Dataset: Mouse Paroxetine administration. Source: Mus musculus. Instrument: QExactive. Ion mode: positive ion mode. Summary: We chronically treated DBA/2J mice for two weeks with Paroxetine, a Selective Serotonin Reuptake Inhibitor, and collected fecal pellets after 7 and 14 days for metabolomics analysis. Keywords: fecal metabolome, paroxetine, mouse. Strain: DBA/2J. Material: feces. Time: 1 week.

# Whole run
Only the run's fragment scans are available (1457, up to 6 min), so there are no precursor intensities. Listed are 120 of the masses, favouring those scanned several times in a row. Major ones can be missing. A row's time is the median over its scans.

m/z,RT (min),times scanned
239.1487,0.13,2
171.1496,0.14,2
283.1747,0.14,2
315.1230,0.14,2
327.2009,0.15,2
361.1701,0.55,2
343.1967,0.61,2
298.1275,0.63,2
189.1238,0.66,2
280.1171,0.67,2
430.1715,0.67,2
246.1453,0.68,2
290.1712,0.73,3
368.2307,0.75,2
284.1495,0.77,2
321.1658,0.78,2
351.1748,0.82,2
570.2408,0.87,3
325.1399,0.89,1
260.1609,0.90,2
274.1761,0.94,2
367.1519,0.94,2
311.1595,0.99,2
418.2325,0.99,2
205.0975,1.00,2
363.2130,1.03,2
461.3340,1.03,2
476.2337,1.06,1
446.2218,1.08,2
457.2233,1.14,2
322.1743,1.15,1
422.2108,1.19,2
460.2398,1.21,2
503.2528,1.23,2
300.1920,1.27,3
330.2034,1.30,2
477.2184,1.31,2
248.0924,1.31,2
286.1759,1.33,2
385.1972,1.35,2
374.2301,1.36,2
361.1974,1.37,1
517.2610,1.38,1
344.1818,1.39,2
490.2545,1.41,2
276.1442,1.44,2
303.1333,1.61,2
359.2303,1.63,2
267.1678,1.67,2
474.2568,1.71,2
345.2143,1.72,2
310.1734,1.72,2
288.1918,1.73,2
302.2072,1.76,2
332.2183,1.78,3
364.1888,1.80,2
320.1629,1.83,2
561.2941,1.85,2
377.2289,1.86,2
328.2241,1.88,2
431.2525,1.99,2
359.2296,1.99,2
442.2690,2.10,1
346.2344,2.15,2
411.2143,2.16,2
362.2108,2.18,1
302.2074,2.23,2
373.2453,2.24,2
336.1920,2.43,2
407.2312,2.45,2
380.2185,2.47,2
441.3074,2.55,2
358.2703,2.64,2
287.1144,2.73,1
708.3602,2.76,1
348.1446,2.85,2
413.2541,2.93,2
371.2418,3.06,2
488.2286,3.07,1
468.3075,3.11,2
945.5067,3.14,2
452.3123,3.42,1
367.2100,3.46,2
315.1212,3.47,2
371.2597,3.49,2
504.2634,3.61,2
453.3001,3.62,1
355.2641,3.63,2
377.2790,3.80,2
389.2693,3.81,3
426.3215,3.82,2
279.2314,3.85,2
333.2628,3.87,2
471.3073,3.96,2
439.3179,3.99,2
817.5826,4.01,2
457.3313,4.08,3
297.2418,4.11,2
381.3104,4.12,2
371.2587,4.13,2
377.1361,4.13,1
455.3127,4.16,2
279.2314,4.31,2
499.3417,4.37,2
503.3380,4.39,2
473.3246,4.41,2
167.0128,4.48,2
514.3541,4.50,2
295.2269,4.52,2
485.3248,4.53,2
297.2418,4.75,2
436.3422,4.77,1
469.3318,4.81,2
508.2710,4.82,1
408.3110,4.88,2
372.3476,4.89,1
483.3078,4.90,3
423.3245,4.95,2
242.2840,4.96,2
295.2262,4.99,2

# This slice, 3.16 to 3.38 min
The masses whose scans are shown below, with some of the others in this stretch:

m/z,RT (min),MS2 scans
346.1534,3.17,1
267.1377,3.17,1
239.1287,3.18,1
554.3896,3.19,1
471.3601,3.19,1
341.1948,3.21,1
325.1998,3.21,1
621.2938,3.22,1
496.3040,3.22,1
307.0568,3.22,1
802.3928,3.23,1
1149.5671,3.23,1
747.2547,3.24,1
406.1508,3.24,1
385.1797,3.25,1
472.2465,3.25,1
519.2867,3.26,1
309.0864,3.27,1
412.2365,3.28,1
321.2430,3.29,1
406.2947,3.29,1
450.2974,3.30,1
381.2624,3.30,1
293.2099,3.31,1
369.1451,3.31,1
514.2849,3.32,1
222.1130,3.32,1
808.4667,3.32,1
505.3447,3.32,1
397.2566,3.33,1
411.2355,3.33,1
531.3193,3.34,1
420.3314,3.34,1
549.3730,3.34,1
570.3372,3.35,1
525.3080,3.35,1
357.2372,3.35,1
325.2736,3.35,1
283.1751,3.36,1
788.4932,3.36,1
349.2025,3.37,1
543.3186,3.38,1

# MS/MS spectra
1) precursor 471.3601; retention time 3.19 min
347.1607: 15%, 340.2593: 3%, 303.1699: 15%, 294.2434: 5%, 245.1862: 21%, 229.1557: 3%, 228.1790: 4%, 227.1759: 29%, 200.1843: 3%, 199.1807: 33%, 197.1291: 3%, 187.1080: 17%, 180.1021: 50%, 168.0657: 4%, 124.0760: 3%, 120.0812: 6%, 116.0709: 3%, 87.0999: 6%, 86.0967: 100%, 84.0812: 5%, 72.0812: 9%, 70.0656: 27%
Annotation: Fragments with one fitting formula: 86.0967 C5H12N+, 72.0812 C4H10N+, 70.0656 C4H8N+. Possible markers: 86.0967 (leucine or isoleucine immonium), 70.0656 (proline immonium). Formula candidates: C26H51N2O3S+, score 0.13.

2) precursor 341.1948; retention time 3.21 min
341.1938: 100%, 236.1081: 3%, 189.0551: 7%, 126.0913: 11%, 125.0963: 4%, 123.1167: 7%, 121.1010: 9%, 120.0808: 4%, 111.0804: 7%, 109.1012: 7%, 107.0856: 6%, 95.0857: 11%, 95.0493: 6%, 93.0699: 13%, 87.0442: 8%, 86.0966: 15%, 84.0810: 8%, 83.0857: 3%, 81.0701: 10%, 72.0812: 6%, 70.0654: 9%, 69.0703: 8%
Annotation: Fragments with one fitting formula: 123.1167 C9H15+, 121.1010 C9H13+, 109.1012 C8H13+, 107.0856 C8H11+, 95.0857 C7H11+, 93.0699 C7H9+, 87.0442 C4H7O2+, 86.0966 C5H12N+, 84.0810 C5H10N+, 83.0857 C6H11+, 81.0701 C6H9+, 72.0812 C4H10N+, 70.0654 C4H8N+, 69.0703 C5H9+. Possible markers: 86.0966 (leucine or isoleucine immonium), 84.0810 (lysine or pipecolate immonium), 70.0654 (proline immonium).

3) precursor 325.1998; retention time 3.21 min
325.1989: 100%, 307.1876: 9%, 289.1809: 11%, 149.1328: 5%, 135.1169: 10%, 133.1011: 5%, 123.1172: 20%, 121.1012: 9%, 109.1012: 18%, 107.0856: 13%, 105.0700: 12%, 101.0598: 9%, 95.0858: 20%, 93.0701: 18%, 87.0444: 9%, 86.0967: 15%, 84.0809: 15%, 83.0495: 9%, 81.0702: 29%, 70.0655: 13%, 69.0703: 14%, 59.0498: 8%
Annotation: Fragments with one fitting formula: 149.1328 C11H17+, 135.1169 C10H15+, 133.1011 C10H13+, 123.1172 C9H15+, 121.1012 C9H13+, 109.1012 C8H13+, 107.0856 C8H11+, 105.0700 C8H9+, 95.0858 C7H11+, 93.0701 C7H9+, 87.0444 C4H7O2+, 86.0967 C5H12N+, 84.0809 C5H10N+, 81.0702 C6H9+, 70.0655 C4H8N+, 69.0703 C5H9+, 59.0498 C3H7O+. Possible markers: 86.0967 (leucine or isoleucine immonium), 84.0809 (lysine or pipecolate immonium), 70.0655 (proline immonium).

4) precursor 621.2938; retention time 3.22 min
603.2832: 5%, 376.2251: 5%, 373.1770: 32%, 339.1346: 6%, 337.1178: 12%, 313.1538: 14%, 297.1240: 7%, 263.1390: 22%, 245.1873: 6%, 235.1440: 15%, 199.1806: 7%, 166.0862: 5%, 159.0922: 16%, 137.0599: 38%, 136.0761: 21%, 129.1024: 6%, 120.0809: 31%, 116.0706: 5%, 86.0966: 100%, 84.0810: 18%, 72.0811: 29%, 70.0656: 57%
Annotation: Fragments with one fitting formula: 136.0761 C8H10NO+, 116.0706 C5H10NO2+, 86.0966 C5H12N+, 84.0810 C5H10N+, 72.0811 C4H10N+, 70.0656 C4H8N+. Possible markers: 136.0761 (tyrosine immonium), 86.0966 (leucine or isoleucine immonium), 84.0810 (lysine or pipecolate immonium). Formula candidates: C36H40F3N2O4+, score 0.43.

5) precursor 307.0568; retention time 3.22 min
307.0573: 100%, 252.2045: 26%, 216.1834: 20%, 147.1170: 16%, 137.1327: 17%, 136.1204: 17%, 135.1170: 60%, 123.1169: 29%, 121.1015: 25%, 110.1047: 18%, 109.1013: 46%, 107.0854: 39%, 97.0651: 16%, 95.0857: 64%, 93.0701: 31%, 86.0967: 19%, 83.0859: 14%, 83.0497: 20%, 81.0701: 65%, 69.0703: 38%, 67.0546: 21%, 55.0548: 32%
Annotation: Fragments with one fitting formula: 123.1169 C9H15+, 121.1015 C9H13+, 109.1013 C8H13+, 107.0854 C8H11+, 95.0857 C7H11+, 93.0701 C7H9+, 86.0967 C5H12N+, 83.0859 C6H11+, 83.0497 C5H7O+, 81.0701 C6H9+, 69.0703 C5H9+, 67.0546 C5H7+, 55.0548 C4H7+. Possible markers: 86.0967 (leucine or isoleucine immonium). Formula candidates: C14H15N2O2S2+, score 0.28.

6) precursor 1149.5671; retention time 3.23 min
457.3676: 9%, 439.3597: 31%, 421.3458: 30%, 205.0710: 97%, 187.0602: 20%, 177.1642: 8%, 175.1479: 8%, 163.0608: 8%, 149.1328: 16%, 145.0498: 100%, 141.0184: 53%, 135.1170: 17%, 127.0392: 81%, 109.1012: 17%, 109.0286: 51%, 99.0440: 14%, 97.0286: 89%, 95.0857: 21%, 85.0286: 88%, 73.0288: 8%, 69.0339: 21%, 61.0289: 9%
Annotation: [M+H]+ of C55H88O25; a weak lead is CC(=O)OC1CC(C)(C)CC2C3=CCC4C5(C)CCC(OC6OC(C(=O)O)C(O)C(OC7OCC(O)C(O)C7OC7OC(CO)C(O)C(O)C7O)C6OC6OC(CO)C(O)C(O)C6O)C(C)(C)C5CCC4(C)C3(C)CC(O)C12CO or something close to it. Confidence 0.51.
Peak assignments: m/z 457.3676 C30H49O3+; m/z 439.3597 C30H47O2+; m/z 421.3458 C30H45O+; m/z 205.0710 C8H13O6+; m/z 187.0602 C8H11O5+; m/z 177.1642 C13H21+; m/z 175.1479 C13H19+; m/z 163.0608 C6H11O5+; m/z 149.1328 C11H17+; m/z 145.0498 C6H9O4+; m/z 141.0184 C6H5O4+; m/z 135.1170 C10H15+; m/z 127.0392 C6H7O3+; m/z 109.1012 C8H13+; m/z 109.0286 C6H5O2+; m/z 99.0440 C5H7O2+; m/z 97.0286 C5H5O2+; m/z 95.0857 C7H11+; m/z 85.0286 C4H5O2+; m/z 73.0288 C3H5O2+; m/z 69.0339 C4H5O+; m/z 61.0289 C2H5O2+

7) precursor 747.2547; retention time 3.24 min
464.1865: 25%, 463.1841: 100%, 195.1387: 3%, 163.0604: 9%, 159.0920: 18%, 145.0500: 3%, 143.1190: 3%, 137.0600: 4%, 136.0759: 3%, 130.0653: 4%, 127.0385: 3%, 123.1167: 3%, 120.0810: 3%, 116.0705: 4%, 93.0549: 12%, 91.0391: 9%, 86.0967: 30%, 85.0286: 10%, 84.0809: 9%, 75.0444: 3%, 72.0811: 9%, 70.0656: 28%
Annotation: Fragments with one fitting formula: 159.0920 C10H11N2+, 93.0549 C3H9O3+, 91.0391 C3H7O3+, 86.0967 C5H12N+, 85.0286 C4H5O2+, 84.0809 C5H10N+, 72.0811 C4H10N+, 70.0656 C4H8N+. Possible markers: 159.0920 (tryptophan immonium), 86.0967 (leucine or isoleucine immonium), 70.0656 (proline immonium).

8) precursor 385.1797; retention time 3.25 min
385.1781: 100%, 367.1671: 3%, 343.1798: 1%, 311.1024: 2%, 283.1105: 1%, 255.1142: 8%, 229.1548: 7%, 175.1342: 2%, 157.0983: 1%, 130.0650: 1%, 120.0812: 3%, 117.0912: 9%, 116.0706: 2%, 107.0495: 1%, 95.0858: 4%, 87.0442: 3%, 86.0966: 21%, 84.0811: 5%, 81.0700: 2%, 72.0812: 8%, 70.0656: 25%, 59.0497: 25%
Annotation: Fragments with one fitting formula: 130.0650 C9H8N+, 116.0706 C5H10NO2+, 107.0495 C7H7O+, 95.0858 C7H11+, 87.0442 C4H7O2+, 86.0966 C5H12N+, 84.0811 C5H10N+, 81.0700 C6H9+, 72.0812 C4H10N+, 70.0656 C4H8N+, 59.0497 C3H7O+. Possible markers: 86.0966 (leucine or isoleucine immonium), 84.0811 (lysine or pipecolate immonium), 70.0656 (proline immonium). Formula candidates: C18H29N2O5S+, score 0.47.

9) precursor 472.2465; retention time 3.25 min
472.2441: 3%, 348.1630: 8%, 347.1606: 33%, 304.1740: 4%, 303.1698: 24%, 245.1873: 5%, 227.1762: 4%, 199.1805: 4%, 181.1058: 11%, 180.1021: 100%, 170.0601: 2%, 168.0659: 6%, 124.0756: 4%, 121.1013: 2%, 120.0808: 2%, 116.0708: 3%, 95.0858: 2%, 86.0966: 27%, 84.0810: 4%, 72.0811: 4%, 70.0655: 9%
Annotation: Best ion formula, uncertain: C25H34N3O6+. The call may need more than this one scan. Confidence 0.65.
Peak assignments: m/z 472.2441 C25H34N3O6+ (precursor); m/z 347.1606 C18H23N2O5+; m/z 303.1698 C17H23N2O3+; m/z 245.1873 C12H25N2O3+; m/z 227.1762 C12H23N2O2+; m/z 199.1805 C11H23N2O+; m/z 180.1021 C10H14NO2+; m/z 168.0659 C8H10NO3+; m/z 124.0756 C7H10NO+; m/z 86.0966 C5H12N+; m/z 84.0810 C5H10N+; m/z 72.0811 C4H10N+; m/z 70.0655 C4H8N+
Structure candidates for C25H33N3O6 [M+H]+, most likely first: O=C(C=Cc1ccc(O)c(O)c1)NCCCCNCCCNC(=O)CCc1ccc(O)c(O)c1 0.12; NCCCCN(CCCNC(=O)CCc1ccc(O)c(O)c1)C(=O)C=Cc1ccc(O)c(O)c1 (in silico) 0.03; other 0.85

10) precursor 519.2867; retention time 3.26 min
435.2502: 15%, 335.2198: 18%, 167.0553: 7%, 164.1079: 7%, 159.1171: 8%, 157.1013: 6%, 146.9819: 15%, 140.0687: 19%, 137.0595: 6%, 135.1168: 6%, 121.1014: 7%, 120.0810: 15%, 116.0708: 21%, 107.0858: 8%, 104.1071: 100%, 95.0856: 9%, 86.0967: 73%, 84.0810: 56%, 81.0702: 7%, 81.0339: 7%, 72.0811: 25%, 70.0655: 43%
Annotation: Fragments with one fitting formula: 164.1079 C10H14NO+, 159.1171 C12H15+, 157.1013 C12H13+, 135.1168 C10H15+, 121.1014 C9H13+, 116.0708 C5H10NO2+, 107.0858 C8H11+, 104.1071 C5H14NO+, 95.0856 C7H11+, 86.0967 C5H12N+, 84.0810 C5H10N+, 81.0702 C6H9+, 81.0339 C5H5O+, 72.0811 C4H10N+, 70.0655 C4H8N+. Possible markers: 104.1071 (choline), 86.0967 (leucine or isoleucine immonium), 84.0810 (lysine or pipecolate immonium).

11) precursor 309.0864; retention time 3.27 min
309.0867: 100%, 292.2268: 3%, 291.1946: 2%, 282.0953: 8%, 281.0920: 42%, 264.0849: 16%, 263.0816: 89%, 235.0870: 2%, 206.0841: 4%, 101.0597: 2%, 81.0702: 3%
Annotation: Likely Flazin, O=C(O)c1cc2c([nH]c3ccccc32)c(-c2ccc(CO)o2)n1 (C17H12N2O4, [M+H]+). Confidence 0.79. Likely class: Harmala alkaloids.
Peak assignments: m/z 309.0867 C17H13N2O4+ (precursor); m/z 281.0920 C16H13N2O3+ loss of CO; m/z 263.0816 C16H11N2O2+ loss of CH2O2
Structure candidates for C17H12N2O4 [M+H]+, most likely first: Flazin, O=C(O)c1cc2c([nH]c3ccccc32)c(-c2ccc(CO)o2)n1 0.79; other 0.21

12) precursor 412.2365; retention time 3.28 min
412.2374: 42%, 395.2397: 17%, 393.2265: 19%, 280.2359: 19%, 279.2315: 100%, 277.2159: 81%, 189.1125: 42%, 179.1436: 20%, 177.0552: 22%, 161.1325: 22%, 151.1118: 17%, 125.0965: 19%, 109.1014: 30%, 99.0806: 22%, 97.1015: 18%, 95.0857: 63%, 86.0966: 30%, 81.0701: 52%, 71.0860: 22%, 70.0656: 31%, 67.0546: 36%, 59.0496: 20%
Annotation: Composition C18H38NO7S+; not identified further. Confidence 0.90.
Peak assignments: m/z 412.2374 C18H38NO7S+ (precursor); m/z 189.1125 C9H17O4+; m/z 179.1436 C12H19O+; m/z 177.0552 C10H9O3+; m/z 161.1325 C12H17+; m/z 151.1118 C10H15O+; m/z 125.0965 C8H13O+; m/z 109.1014 C8H13+; m/z 99.0806 C6H11O+; m/z 97.1015 C7H13+; m/z 95.0857 C7H11+; m/z 81.0701 C6H9+; m/z 71.0860 C5H11+; m/z 67.0546 C5H7+; m/z 59.0496 C3H7O+

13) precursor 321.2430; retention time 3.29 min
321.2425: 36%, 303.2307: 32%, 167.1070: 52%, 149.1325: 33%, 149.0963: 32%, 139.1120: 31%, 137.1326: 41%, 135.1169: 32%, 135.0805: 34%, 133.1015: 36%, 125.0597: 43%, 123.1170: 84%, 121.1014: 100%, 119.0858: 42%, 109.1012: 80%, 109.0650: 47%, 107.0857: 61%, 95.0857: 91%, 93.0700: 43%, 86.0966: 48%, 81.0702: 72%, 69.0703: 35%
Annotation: Fragments with one fitting formula: 149.1325 C11H17+, 137.1326 C10H17+, 135.1169 C10H15+, 133.1015 C10H13+, 123.1170 C9H15+, 121.1014 C9H13+, 119.0858 C9H11+, 109.1012 C8H13+, 107.0857 C8H11+, 95.0857 C7H11+, 93.0700 C7H9+, 86.0966 C5H12N+, 81.0702 C6H9+, 69.0703 C5H9+. Possible markers: 86.0966 (leucine or isoleucine immonium).

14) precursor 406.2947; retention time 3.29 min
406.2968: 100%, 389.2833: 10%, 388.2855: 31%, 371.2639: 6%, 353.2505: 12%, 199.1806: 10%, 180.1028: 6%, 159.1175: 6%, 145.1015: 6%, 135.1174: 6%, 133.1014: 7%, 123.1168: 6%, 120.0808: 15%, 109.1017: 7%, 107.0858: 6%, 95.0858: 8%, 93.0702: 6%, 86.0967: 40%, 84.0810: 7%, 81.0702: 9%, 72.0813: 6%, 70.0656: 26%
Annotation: Composition C24H40NO4+; not identified further. A better scan would help confirm this. Confidence 0.94.
Peak assignments: m/z 406.2968 C24H40NO4+ (precursor); m/z 388.2855 C24H38NO3+ loss of H2O; m/z 180.1028 C10H14NO2+; m/z 159.1175 C12H15+; m/z 145.1015 C11H13+; m/z 135.1174 C10H15+; m/z 133.1014 C10H13+; m/z 123.1168 C9H15+; m/z 109.1017 C8H13+; m/z 107.0858 C8H11+; m/z 95.0858 C7H11+; m/z 93.0702 C7H9+; m/z 86.0967 C5H12N+; m/z 84.0810 C5H10N+; m/z 81.0702 C6H9+; m/z 72.0813 C4H10N+; m/z 70.0656 C4H8N+

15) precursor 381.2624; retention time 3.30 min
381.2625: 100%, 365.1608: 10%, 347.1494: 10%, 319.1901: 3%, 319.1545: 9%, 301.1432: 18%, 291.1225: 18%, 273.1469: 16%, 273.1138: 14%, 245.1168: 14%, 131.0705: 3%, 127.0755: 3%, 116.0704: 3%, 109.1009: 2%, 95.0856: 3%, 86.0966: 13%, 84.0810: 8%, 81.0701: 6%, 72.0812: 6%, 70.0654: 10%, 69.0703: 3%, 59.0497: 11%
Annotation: Fragments with one fitting formula: 116.0704 C5H10NO2+, 109.1009 C8H13+, 95.0856 C7H11+, 86.0966 C5H12N+, 84.0810 C5H10N+, 81.0701 C6H9+, 72.0812 C4H10N+, 70.0654 C4H8N+, 69.0703 C5H9+, 59.0497 C3H7O+. Possible markers: 86.0966 (leucine or isoleucine immonium), 84.0810 (lysine or pipecolate immonium), 70.0654 (proline immonium).

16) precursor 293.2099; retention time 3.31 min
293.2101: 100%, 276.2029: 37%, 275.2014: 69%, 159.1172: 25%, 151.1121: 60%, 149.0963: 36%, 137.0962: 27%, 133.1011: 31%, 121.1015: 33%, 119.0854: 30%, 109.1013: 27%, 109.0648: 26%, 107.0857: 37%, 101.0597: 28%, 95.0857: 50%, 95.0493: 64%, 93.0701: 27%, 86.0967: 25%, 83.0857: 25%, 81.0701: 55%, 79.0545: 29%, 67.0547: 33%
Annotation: Fragments with one fitting formula: 159.1172 C12H15+, 133.1011 C10H13+, 121.1015 C9H13+, 119.0854 C9H11+, 109.1013 C8H13+, 107.0857 C8H11+, 95.0857 C7H11+, 93.0701 C7H9+, 86.0967 C5H12N+, 83.0857 C6H11+, 81.0701 C6H9+, 79.0545 C6H7+, 67.0547 C5H7+. Possible markers: 86.0967 (leucine or isoleucine immonium).

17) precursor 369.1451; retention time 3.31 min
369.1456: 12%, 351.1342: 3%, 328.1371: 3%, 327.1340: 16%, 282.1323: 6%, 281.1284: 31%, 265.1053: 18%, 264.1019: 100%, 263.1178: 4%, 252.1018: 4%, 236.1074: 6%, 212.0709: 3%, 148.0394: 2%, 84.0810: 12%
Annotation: Ion C20H21N2O5+, likely [M+H]+ of C20H20N2O5; structure open. Confidence 0.74.
Peak assignments: m/z 369.1456 C20H21N2O5+ (precursor); m/z 327.1340 C18H19N2O4+ loss of C2H2O; m/z 281.1284 C17H17N2O2+ loss of C3H4O3; m/z 264.1019 C17H14NO2+; m/z 263.1178 C17H15N2O+; m/z 236.1074 C16H14NO+; m/z 84.0810 C5H10N+
Structure candidates for C20H20N2O5 [M+H]+, most likely first: CC(=O)NC(CCCCN1C(=O)c2cccc3cccc(c23)C1=O)C(=O)O (in silico) 0.15; other 0.85

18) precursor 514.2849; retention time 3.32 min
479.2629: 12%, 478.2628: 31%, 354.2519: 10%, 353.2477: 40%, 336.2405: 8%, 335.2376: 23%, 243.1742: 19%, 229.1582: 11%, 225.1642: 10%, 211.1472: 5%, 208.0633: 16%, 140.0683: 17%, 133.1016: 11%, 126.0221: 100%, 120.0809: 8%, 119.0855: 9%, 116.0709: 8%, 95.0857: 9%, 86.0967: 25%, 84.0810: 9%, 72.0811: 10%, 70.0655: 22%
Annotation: Ion C26H44NO7S+, likely [M+H]+ of C26H43NO7S; structure open. Confidence 0.89. Likely class: Steroids and steroid derivatives.
Peak assignments: m/z 478.2628 C26H40NO5S+ loss of 2 H2O; m/z 353.2477 C24H33O2+; m/z 335.2376 C24H31O+; m/z 243.1742 C17H23O+; m/z 229.1582 C16H21O+; m/z 225.1642 C17H21+; m/z 211.1472 C16H19+; m/z 208.0633 C7H14NO4S+; m/z 133.1016 C10H13+; m/z 126.0221 C2H8NO3S+; m/z 119.0855 C9H11+; m/z 116.0709 C5H10NO2+; m/z 95.0857 C7H11+; m/z 86.0967 C5H12N+; m/z 84.0810 C5H10N+; m/z 72.0811 C4H10N+; m/z 70.0655 C4H8N+
Structure candidates for C26H43NO7S [M+H]+, most likely first: CC(CCC(=O)NCCS(=O)(=O)O)C1CCC2C3C(=O)C(O)C4CC(O)CCC4(C)C3CCC12C (in silico) 0.06; 7-oxo-taurodeoxycholate, CC(CCC(=O)NCCS(=O)(=O)O)C1CCC2C3C(=O)CC4CC(O)CCC4(C)C3CC(O)C12C 0.06; other 0.88

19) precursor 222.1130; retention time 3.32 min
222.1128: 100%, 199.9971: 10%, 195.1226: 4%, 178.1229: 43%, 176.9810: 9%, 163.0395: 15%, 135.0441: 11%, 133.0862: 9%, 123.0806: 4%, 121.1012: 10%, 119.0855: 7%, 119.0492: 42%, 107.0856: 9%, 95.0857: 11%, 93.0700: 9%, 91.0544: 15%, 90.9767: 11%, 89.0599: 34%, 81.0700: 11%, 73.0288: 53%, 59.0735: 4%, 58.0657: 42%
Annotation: Best ion formula, uncertain: C12H16NO3+. Confidence 0.61.
Peak assignments: m/z 222.1128 C12H16NO3+ (precursor); m/z 178.1229 C11H16NO+ loss of CO2; m/z 163.0395 C9H7O3+ loss of C3H9N; m/z 135.0441 C8H7O2+ loss of C4H9NO; m/z 123.0806 C8H11O+ loss of C4H5NO2; m/z 121.1012 C9H13+; m/z 119.0855 C9H11+; m/z 119.0492 C8H7O+; m/z 107.0856 C8H11+; m/z 95.0857 C7H11+; m/z 93.0700 C7H9+; m/z 91.0544 C7H7+; m/z 81.0700 C6H9+; m/z 73.0288 C3H5O2+; m/z 58.0657 C3H8N+

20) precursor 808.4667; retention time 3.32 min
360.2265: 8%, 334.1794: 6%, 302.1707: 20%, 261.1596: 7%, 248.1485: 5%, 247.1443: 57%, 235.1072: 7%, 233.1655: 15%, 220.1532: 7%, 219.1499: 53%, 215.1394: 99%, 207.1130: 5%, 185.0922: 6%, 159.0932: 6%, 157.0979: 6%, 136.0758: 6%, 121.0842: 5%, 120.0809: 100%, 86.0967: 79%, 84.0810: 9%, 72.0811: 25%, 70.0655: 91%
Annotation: Best ion formula, uncertain: C42H62N7O9+. Confidence 0.59.
Peak assignments: m/z 302.1707 C13H24N3O5+; m/z 261.1596 C15H21N2O2+; m/z 247.1443 C14H19N2O2+; m/z 235.1072 C12H15N2O3+; m/z 233.1655 C14H21N2O+; m/z 219.1499 C13H19N2O+; m/z 215.1394 C10H19N2O3+; m/z 207.1130 C11H15N2O2+; m/z 185.0922 C8H13N2O3+; m/z 157.0979 C7H13N2O2+; m/z 136.0758 C8H10NO+; m/z 86.0967 C5H12N+; m/z 84.0810 C5H10N+; m/z 72.0811 C4H10N+; m/z 70.0655 C4H8N+

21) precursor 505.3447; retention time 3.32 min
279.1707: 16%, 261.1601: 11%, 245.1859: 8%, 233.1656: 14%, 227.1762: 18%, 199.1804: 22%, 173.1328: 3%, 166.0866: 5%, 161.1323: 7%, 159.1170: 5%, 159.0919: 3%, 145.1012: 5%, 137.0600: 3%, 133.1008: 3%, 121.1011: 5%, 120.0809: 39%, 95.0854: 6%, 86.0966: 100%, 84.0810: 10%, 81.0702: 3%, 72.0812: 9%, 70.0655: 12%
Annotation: Fragments with one fitting formula: 161.1323 C12H17+, 159.1170 C12H15+, 95.0854 C7H11+, 86.0966 C5H12N+, 84.0810 C5H10N+, 72.0812 C4H10N+, 70.0655 C4H8N+. Possible markers: 86.0966 (leucine or isoleucine immonium). Formula candidates: C29H49N2O3S+, score 0.08.

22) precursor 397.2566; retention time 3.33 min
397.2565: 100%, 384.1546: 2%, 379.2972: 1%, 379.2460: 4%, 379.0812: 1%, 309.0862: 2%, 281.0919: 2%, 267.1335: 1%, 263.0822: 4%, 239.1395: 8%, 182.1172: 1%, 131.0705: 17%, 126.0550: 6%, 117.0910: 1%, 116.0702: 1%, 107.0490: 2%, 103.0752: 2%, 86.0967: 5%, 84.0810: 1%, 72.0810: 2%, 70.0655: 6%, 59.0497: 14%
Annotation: Precursor loses H2O to 379.2460. Fragments with one fitting formula: 86.0967 C5H12N+, 84.0810 C5H10N+, 72.0810 C4H10N+, 70.0655 C4H8N+, 59.0497 C3H7O+. Possible markers: 86.0967 (leucine or isoleucine immonium), 70.0655 (proline immonium).

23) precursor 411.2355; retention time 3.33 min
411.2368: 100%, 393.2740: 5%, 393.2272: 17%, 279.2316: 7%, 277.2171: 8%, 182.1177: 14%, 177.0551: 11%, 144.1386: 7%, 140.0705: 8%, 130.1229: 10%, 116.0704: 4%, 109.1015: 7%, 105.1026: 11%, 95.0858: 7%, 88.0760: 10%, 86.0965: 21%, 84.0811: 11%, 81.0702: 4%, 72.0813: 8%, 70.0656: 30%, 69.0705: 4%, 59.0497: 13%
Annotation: Precursor loses H2O to 393.2272. Fragments with one fitting formula: 116.0704 C5H10NO2+, 109.1015 C8H13+, 105.1026 C4H13N2O+, 95.0858 C7H11+, 88.0760 C4H10NO+, 86.0965 C5H12N+, 84.0811 C5H10N+, 81.0702 C6H9+, 72.0813 C4H10N+, 70.0656 C4H8N+, 69.0705 C5H9+, 59.0497 C3H7O+. Possible markers: 86.0965 (leucine or isoleucine immonium), 84.0811 (lysine or pipecolate immonium), 70.0656 (proline immonium). Formula candidates: C18H31N6O5+, score 0.12.

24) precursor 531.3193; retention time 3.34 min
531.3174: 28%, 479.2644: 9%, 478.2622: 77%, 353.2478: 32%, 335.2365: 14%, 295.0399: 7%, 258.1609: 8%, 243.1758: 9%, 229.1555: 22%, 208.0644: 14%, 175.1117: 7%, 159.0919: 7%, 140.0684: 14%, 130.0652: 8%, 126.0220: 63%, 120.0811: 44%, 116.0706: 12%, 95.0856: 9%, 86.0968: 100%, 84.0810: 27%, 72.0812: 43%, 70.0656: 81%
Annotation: Fragments with one fitting formula: 159.0919 C10H11N2+, 130.0652 C9H8N+, 116.0706 C5H10NO2+, 95.0856 C7H11+, 86.0968 C5H12N+, 84.0810 C5H10N+, 72.0812 C4H10N+, 70.0656 C4H8N+. Possible markers: 86.0968 (leucine or isoleucine immonium), 84.0810 (lysine or pipecolate immonium), 70.0656 (proline immonium).

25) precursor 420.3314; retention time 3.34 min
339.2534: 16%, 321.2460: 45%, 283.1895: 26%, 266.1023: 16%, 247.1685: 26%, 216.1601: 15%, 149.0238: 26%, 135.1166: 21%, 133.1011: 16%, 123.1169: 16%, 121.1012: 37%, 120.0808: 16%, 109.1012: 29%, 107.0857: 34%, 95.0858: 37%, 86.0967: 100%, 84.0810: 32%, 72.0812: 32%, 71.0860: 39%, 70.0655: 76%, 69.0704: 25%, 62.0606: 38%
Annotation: Best ion formula, uncertain: C22H46NO6+. The call may need more than this one scan. Confidence 0.62.
Peak assignments: m/z 339.2534 C20H35O4+; m/z 216.1601 C11H22NO3+; m/z 135.1166 C10H15+; m/z 133.1011 C10H13+; m/z 123.1169 C9H15+; m/z 121.1012 C9H13+; m/z 109.1012 C8H13+; m/z 107.0857 C8H11+; m/z 95.0858 C7H11+; m/z 71.0860 C5H11+; m/z 69.0704 C5H9+

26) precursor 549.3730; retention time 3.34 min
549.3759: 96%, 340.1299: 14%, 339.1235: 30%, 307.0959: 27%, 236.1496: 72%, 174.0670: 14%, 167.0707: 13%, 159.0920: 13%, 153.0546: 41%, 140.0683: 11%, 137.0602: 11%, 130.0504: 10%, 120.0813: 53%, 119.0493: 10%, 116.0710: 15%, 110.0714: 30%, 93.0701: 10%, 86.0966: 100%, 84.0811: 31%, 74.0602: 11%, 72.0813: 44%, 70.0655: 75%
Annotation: Fragments with one fitting formula: 159.0920 C10H11N2+, 130.0504 C5H8NO3+, 116.0710 C5H10NO2+, 93.0701 C7H9+, 86.0966 C5H12N+, 84.0811 C5H10N+, 74.0602 C3H8NO+, 72.0813 C4H10N+, 70.0655 C4H8N+. Possible markers: 86.0966 (leucine or isoleucine immonium), 84.0811 (lysine or pipecolate immonium), 70.0655 (proline immonium).

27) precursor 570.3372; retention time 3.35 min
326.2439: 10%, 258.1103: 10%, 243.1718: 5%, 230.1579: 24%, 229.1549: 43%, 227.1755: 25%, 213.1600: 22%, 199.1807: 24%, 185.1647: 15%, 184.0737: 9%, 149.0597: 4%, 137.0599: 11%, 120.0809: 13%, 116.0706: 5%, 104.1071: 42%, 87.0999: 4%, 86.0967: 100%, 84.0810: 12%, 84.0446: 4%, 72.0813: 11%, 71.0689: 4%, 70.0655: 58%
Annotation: Fragments with one fitting formula: 104.1071 C5H14NO+, 86.0967 C5H12N+, 84.0810 C5H10N+, 72.0813 C4H10N+, 70.0655 C4H8N+. Possible markers: 104.1071 (choline), 70.0655 (proline immonium).

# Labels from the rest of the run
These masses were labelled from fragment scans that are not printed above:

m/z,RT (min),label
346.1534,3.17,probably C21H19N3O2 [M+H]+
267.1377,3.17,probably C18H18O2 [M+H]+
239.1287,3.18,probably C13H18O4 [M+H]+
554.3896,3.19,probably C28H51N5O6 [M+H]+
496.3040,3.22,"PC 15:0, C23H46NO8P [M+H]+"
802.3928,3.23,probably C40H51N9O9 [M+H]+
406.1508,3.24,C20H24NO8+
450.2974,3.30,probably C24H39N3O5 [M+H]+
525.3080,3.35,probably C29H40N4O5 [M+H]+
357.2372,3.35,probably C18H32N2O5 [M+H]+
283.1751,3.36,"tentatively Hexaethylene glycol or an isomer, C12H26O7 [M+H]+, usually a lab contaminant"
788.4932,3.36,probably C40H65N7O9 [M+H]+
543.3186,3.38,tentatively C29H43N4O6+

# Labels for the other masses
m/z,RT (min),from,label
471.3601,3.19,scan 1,not assigned
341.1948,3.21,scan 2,not assigned
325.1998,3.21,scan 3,not assigned
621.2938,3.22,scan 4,not assigned
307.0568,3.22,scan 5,not assigned
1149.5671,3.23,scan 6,"tentatively CC(=O)OC1CC(C)(C)CC2C3=CCC4C5(C)CCC(OC6OC(C(=O)O)C(O)C(OC7OCC(O)C(O)C7OC7OC(CO)C(O)C(O)C7O)C6OC6OC(CO)C(O)C(O)C6O)C(C)(C)C5CCC4(C)C3(C)CC(O)C12CO or an isomer, C55H88O25 [M+H]+"
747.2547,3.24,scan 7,not assigned
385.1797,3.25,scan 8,not assigned
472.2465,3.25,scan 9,tentatively C25H34N3O6+
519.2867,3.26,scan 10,not assigned
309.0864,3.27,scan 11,"likely Flazin, C17H12N2O4 [M+H]+"
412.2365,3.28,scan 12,C18H38NO7S+
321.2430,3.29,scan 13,not assigned
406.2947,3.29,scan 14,probably C24H40NO4+
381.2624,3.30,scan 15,not assigned
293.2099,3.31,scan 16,not assigned
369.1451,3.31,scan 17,probably C20H20N2O5 [M+H]+
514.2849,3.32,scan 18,probably C26H43NO7S [M+H]+
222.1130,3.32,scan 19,tentatively C12H16NO3+
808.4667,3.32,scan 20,tentatively C42H62N7O9+
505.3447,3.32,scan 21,not assigned
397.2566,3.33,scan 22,not assigned
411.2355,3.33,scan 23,not assigned
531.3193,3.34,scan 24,not assigned
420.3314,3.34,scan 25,tentatively C22H46NO6+
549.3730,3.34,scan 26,not assigned
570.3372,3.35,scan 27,not assigned
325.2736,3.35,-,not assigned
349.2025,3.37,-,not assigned